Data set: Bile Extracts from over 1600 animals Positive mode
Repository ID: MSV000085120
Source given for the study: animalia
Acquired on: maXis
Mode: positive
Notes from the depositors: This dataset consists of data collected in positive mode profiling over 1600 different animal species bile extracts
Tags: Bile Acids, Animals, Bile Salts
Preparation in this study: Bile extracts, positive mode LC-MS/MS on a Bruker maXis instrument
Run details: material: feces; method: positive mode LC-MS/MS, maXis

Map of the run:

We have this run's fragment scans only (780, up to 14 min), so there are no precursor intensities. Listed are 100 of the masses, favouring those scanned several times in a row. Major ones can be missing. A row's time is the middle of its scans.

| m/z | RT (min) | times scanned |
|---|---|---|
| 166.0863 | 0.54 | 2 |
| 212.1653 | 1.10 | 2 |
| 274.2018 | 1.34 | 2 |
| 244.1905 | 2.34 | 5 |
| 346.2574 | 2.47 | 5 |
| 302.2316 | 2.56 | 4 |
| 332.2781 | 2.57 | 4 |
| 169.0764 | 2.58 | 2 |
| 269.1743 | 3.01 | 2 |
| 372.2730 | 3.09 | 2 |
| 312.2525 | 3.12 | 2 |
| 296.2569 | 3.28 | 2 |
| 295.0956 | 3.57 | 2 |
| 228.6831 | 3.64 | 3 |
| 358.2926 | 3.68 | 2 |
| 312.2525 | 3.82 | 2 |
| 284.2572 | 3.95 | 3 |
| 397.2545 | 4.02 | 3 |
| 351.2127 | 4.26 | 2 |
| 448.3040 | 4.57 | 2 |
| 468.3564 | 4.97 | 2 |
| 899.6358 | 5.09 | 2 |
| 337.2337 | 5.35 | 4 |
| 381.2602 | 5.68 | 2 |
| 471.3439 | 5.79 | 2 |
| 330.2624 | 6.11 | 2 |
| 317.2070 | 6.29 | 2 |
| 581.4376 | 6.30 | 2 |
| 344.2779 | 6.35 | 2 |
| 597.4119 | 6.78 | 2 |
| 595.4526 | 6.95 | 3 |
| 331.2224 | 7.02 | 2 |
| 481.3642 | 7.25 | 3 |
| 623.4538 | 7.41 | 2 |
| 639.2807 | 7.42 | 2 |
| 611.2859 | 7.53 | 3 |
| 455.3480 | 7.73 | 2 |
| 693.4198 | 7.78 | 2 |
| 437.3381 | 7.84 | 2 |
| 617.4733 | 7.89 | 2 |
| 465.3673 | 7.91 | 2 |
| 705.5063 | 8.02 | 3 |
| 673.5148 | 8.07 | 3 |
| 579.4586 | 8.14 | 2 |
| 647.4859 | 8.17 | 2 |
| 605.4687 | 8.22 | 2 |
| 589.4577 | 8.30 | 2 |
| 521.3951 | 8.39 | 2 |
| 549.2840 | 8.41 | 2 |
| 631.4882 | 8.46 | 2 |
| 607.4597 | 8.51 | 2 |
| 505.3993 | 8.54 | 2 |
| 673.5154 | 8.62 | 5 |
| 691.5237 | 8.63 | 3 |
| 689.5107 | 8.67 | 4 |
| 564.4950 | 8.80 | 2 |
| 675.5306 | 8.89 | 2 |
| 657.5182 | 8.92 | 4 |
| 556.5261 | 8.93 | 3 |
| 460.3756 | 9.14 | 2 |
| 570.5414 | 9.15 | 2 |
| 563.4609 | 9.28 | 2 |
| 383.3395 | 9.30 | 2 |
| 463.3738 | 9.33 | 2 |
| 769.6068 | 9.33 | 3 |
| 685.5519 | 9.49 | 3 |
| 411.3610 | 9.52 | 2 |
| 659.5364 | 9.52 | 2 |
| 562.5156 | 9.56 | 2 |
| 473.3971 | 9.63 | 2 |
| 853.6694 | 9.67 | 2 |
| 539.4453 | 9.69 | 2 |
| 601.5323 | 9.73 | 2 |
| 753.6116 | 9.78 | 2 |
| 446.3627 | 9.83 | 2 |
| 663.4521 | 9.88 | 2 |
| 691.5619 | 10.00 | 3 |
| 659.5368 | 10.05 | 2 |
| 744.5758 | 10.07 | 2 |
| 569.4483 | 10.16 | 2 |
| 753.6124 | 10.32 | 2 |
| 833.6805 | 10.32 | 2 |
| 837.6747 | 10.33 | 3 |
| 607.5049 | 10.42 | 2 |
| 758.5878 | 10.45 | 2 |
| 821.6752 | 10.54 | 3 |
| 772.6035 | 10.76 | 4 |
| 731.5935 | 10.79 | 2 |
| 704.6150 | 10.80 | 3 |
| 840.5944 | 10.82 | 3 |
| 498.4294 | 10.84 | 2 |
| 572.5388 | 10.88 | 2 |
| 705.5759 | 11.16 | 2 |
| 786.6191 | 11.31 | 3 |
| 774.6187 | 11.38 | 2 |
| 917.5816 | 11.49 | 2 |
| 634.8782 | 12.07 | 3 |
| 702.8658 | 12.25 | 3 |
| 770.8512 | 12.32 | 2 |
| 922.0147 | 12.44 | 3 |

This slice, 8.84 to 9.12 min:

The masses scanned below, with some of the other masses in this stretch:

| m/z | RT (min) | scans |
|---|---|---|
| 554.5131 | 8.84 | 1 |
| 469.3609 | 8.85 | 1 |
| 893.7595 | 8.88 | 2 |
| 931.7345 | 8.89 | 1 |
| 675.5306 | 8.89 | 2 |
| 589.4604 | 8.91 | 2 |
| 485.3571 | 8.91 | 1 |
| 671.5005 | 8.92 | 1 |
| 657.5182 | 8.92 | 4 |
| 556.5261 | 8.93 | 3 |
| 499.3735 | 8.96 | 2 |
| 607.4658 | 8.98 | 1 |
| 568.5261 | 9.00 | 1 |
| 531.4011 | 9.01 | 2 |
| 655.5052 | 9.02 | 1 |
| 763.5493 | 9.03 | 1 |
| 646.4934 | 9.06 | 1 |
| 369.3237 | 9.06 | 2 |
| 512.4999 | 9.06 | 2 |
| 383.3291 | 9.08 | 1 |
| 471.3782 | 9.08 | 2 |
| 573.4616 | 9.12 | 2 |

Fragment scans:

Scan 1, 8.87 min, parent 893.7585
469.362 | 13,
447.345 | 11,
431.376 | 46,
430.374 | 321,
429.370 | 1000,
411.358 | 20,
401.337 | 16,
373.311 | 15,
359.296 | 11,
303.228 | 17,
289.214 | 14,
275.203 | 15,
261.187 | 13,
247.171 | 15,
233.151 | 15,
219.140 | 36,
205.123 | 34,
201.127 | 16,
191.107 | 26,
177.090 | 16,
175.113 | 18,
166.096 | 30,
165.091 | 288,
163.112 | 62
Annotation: The ion is C58H101O6+.
Peaks: 163.112 C11H15O+; 165.091 C10H13O2+; 429.370 C29H49O2+

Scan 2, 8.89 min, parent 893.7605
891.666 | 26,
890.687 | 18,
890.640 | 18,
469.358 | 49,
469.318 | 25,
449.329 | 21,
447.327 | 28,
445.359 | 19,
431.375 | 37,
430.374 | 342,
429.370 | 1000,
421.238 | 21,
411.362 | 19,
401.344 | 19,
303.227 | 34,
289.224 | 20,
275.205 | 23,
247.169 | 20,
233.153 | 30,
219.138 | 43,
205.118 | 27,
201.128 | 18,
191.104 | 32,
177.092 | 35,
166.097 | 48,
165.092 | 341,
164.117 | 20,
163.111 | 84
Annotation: The ion is C58H101O6+.
Peaks: 163.111 C11H15O+; 165.092 C10H13O2+; 219.138 C14H19O2+; 429.370 C29H49O2+

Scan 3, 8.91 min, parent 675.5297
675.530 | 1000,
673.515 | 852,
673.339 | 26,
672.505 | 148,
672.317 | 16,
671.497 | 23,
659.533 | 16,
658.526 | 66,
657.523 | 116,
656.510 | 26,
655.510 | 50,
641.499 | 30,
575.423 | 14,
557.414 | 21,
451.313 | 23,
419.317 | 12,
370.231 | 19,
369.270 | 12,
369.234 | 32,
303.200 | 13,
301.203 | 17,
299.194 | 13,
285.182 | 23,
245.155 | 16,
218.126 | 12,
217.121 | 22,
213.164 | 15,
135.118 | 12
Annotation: Precursor loses H2O to 657.523. Tentative formulas, best first: C40H71N2O6+, score 0.16.

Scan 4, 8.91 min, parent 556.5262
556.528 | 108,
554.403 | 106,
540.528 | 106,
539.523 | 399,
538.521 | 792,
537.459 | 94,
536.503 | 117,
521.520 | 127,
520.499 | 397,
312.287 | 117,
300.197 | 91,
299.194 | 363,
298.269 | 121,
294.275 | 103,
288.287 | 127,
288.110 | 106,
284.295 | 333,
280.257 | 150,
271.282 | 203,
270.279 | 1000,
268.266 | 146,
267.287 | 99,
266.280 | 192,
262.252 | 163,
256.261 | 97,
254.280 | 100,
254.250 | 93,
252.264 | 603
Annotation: Ion C34H70NO4+, likely [M+H]+ of C34H69NO4; structure open. Class: Sphingolipids.
Peaks: 254.250 C16H32NO+; 256.261 C16H34NO+; 262.252 C18H32N+; 270.279 C17H36NO+; 284.295 C18H38NO+; 288.287 C17H38NO2+; 312.287 C19H38NO2+; 538.521 C34H68NO3+; 556.528 precursor

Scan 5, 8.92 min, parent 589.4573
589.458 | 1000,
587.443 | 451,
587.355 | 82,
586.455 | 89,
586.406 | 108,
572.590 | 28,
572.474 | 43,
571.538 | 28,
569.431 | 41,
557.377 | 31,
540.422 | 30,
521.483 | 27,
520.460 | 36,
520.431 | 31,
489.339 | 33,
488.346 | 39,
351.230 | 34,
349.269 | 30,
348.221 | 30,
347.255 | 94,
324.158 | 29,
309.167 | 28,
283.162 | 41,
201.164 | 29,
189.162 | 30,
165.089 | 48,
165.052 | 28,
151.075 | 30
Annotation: Tentative composition C35H66KO4+. Another ion of the same compound would help confirm this.

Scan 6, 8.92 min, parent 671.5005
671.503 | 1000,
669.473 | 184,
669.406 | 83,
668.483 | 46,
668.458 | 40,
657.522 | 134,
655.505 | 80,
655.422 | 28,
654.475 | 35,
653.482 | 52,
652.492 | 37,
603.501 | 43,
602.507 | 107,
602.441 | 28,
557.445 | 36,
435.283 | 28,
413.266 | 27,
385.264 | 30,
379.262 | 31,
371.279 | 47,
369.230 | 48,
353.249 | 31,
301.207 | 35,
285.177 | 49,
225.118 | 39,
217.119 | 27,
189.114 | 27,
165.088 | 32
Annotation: Precursor loses NH3 to 654.475.

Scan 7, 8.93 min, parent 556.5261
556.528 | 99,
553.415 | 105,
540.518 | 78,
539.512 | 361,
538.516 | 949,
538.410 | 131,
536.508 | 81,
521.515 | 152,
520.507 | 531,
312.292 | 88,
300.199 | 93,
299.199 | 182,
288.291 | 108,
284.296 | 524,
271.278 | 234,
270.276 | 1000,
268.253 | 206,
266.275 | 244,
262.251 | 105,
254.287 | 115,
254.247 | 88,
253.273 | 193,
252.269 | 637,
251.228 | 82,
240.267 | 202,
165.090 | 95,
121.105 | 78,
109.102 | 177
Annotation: Tentative composition C34H70NO4+. Class: Sphingolipids.
Peaks: 109.102 C8H13+; 165.090 C10H13O2+; 240.267 C16H34N+; 252.269 C17H34N+; 254.247 C16H32NO+; 254.287 C17H36N+; 262.251 C18H32N+; 270.276 C17H36NO+; 284.296 C18H38NO+; 288.291 C17H38NO2+; 312.292 C19H38NO2+; 520.507 C34H66NO2+; 538.516 C34H68NO3+; 556.528 precursor

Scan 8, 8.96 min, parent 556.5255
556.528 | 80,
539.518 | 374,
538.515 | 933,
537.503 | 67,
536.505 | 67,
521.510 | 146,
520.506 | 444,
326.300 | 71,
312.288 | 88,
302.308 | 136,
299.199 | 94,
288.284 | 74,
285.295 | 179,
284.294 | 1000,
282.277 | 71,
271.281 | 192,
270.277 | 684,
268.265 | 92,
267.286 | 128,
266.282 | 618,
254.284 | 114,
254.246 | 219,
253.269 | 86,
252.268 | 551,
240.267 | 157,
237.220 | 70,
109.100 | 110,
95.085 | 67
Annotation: Probably Cer 34:0;O3, C34H69NO4, as [M+H]+.
Peaks: 95.085 C7H11+; 109.100 C8H13+; 237.220 C16H29O+; 240.267 C16H34N+; 252.268 C17H34N+; 254.246 C16H32NO+; 254.284 C17H36N+; 266.282 C18H36N+; 268.265 C17H34NO+; 270.277 C17H36NO+; 282.277 C18H36NO+; 284.294 C18H38NO+; 302.308 C18H40NO2+; 312.288 C19H38NO2+; 520.506 C34H66NO2+; 538.515 C34H68NO3+; 556.528 precursor

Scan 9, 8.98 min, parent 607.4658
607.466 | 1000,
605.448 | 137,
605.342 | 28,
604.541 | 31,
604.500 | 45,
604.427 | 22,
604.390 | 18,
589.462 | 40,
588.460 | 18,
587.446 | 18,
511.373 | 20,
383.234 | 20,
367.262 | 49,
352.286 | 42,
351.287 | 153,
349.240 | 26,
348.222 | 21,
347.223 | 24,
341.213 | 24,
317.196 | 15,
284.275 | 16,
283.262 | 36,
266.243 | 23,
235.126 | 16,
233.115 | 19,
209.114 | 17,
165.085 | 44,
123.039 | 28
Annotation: Tentative formulas, best first: C35H63N2O6+, score 0.19.

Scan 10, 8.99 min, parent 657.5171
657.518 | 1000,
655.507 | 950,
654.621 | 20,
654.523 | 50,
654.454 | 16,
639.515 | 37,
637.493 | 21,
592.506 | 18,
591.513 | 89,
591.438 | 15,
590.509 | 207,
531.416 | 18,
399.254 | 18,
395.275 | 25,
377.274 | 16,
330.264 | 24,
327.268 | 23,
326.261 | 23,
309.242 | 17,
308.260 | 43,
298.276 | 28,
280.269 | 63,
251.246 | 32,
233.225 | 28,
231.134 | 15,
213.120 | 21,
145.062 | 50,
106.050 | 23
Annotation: Likely inorganic or metal-containing ion.

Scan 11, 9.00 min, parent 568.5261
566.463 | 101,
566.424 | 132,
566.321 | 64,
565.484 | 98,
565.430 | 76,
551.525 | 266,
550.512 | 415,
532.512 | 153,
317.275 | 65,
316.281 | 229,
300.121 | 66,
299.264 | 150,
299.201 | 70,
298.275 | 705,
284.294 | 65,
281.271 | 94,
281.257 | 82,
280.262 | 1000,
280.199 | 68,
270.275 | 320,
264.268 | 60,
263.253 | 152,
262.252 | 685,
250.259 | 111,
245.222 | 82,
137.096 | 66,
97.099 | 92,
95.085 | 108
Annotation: Tentatively the lipid Cer 35:1;O3 (C35H69NO4, [M+H]+).
Peaks: 95.085 C7H11+; 137.096 C9H13O+; 262.252 C18H32N+; 264.268 C18H34N+; 280.262 C18H34NO+; 284.294 C18H38NO+; 298.275 C18H36NO2+; 316.281 C18H38NO3+; 532.512 C35H66NO2+

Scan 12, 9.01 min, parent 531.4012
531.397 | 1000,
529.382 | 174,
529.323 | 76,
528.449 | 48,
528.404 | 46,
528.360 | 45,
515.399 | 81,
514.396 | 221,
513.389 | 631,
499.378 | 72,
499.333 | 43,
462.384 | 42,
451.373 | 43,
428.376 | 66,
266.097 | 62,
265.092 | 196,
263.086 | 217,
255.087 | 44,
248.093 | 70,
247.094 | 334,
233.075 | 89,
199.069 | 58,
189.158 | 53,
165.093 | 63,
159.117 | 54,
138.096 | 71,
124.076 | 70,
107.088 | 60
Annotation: Precursor loses H2O to 513.389, CH4O to 499.378. Small ions: 159.117 C12H15+.

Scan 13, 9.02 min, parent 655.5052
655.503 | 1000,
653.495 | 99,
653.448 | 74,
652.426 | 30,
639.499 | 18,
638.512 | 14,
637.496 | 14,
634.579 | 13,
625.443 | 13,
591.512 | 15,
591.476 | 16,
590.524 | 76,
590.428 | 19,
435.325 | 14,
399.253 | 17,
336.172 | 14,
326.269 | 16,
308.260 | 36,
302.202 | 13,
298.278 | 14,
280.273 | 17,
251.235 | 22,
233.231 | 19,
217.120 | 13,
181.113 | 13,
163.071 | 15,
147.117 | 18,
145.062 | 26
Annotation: Precursor loses H2O to 637.496. Small ions: 147.117 C11H15+.

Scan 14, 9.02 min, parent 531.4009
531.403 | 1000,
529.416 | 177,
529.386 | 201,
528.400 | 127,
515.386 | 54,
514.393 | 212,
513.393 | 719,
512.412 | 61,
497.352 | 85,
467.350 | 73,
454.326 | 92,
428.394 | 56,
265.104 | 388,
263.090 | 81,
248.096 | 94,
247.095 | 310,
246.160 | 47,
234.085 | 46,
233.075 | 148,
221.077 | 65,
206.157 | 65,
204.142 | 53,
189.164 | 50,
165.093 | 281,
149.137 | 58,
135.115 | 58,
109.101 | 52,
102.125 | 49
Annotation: [M+H]+ of C33H54O5; a weak lead is vitamin e succinate, Cc1c(C)c2c(c(C)c1OC(=O)CCC(=O)O)CCC(C)(CCCC(C)CCCC(C)CCCC(C)C)O2 or something close to it.
Peaks: 109.101 C8H13+; 135.115 C10H15+; 189.164 C14H21+; 247.095 C14H15O4+; 263.090 C14H15O5+; 265.104 C14H17O5+; 467.350 C31H47O3+; 513.393 C33H53O4+; 531.403 precursor

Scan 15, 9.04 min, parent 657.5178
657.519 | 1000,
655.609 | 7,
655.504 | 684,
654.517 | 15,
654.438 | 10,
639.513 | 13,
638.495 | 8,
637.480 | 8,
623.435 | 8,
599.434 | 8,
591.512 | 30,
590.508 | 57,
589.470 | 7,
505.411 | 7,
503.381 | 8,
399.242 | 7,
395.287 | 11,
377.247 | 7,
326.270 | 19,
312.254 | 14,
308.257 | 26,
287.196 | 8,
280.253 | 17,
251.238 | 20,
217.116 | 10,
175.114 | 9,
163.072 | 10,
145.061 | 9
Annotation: Likely inorganic or metal-containing ion.

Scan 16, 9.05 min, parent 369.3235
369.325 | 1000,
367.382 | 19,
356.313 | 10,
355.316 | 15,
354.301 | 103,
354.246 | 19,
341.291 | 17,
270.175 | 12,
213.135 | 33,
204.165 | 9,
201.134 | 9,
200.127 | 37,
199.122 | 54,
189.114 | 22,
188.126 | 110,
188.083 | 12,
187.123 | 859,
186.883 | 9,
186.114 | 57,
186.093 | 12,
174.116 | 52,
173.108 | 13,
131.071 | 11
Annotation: Tentative composition C25H41N2+.
Peaks: 187.123 C12H15N2+; 199.122 C13H15N2+; 369.325 precursor

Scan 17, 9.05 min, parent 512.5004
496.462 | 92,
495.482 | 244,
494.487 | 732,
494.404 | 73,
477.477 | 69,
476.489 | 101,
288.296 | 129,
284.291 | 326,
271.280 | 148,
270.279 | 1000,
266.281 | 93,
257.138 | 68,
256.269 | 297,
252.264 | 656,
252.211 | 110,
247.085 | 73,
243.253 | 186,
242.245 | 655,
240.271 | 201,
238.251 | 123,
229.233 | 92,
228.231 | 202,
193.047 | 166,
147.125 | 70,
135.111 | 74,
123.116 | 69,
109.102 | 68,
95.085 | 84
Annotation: Ion C32H66NO3+, likely [M+H]+ of C32H65NO3; structure open.

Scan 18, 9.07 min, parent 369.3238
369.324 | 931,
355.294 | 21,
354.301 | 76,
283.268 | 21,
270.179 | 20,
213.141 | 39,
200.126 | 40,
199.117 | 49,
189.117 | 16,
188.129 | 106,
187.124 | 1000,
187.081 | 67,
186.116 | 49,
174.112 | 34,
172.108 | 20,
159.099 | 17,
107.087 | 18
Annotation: Tentative composition C25H41N2+.
Peaks: 187.124 C12H15N2+; 369.324 precursor

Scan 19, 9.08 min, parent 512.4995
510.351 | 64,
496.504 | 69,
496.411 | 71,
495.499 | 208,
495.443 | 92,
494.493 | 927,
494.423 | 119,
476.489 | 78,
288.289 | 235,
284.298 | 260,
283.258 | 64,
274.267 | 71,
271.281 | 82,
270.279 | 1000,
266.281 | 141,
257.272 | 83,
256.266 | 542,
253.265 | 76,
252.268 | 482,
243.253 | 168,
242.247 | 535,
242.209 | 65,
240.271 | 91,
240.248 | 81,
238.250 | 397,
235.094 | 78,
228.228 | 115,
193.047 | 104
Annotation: Ion C32H66NO3+, likely [M+H]+ of C32H65NO3; structure open. Class: Sphingolipids.
Peaks: 240.271 C16H34N+; 242.209 C14H28NO2+; 242.247 C15H32NO+; 252.268 C17H34N+; 256.266 C16H34NO+; 266.281 C18H36N+; 270.279 C17H36NO+; 288.289 C17H38NO2+; 494.493 C32H64NO2+

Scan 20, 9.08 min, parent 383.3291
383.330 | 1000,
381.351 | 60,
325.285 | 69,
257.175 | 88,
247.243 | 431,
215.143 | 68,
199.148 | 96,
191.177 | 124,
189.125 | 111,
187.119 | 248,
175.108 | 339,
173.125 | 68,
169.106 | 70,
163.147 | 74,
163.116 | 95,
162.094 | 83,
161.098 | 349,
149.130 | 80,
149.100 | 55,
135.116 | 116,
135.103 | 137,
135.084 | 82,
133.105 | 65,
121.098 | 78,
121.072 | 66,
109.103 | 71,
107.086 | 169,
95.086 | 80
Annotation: The ion is C27H43O+.

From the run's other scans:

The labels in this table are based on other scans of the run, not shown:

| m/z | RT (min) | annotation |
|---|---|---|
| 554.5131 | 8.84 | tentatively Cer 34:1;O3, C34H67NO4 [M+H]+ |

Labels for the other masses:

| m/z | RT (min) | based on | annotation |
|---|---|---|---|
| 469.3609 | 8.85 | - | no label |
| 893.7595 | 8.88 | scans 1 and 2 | C58H101O6+ |
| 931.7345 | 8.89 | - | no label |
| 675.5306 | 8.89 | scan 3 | no label |
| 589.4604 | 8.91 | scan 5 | tentatively C35H66KO4+ |
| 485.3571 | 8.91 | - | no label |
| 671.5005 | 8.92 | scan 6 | no label |
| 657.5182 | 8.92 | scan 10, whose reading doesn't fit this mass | no label |
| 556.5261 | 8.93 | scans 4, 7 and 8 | likely Cer 34:0;O3, C34H69NO4 [M+H]+ |
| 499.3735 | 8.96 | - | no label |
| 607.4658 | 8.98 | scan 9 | no label |
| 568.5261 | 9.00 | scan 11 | tentatively Cer 35:1;O3, C35H69NO4 [M+H]+ |
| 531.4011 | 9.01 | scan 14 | tentatively vitamin e succinate or an isomer, C33H54O5 [M+H]+ |
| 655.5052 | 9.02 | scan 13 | no label |
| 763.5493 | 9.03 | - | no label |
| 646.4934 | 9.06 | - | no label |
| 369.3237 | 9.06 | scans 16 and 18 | tentatively C25H41N2+ |
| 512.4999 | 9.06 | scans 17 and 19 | probably C32H65NO3 [M+H]+ |
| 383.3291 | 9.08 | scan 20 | probably C27H43O+ |
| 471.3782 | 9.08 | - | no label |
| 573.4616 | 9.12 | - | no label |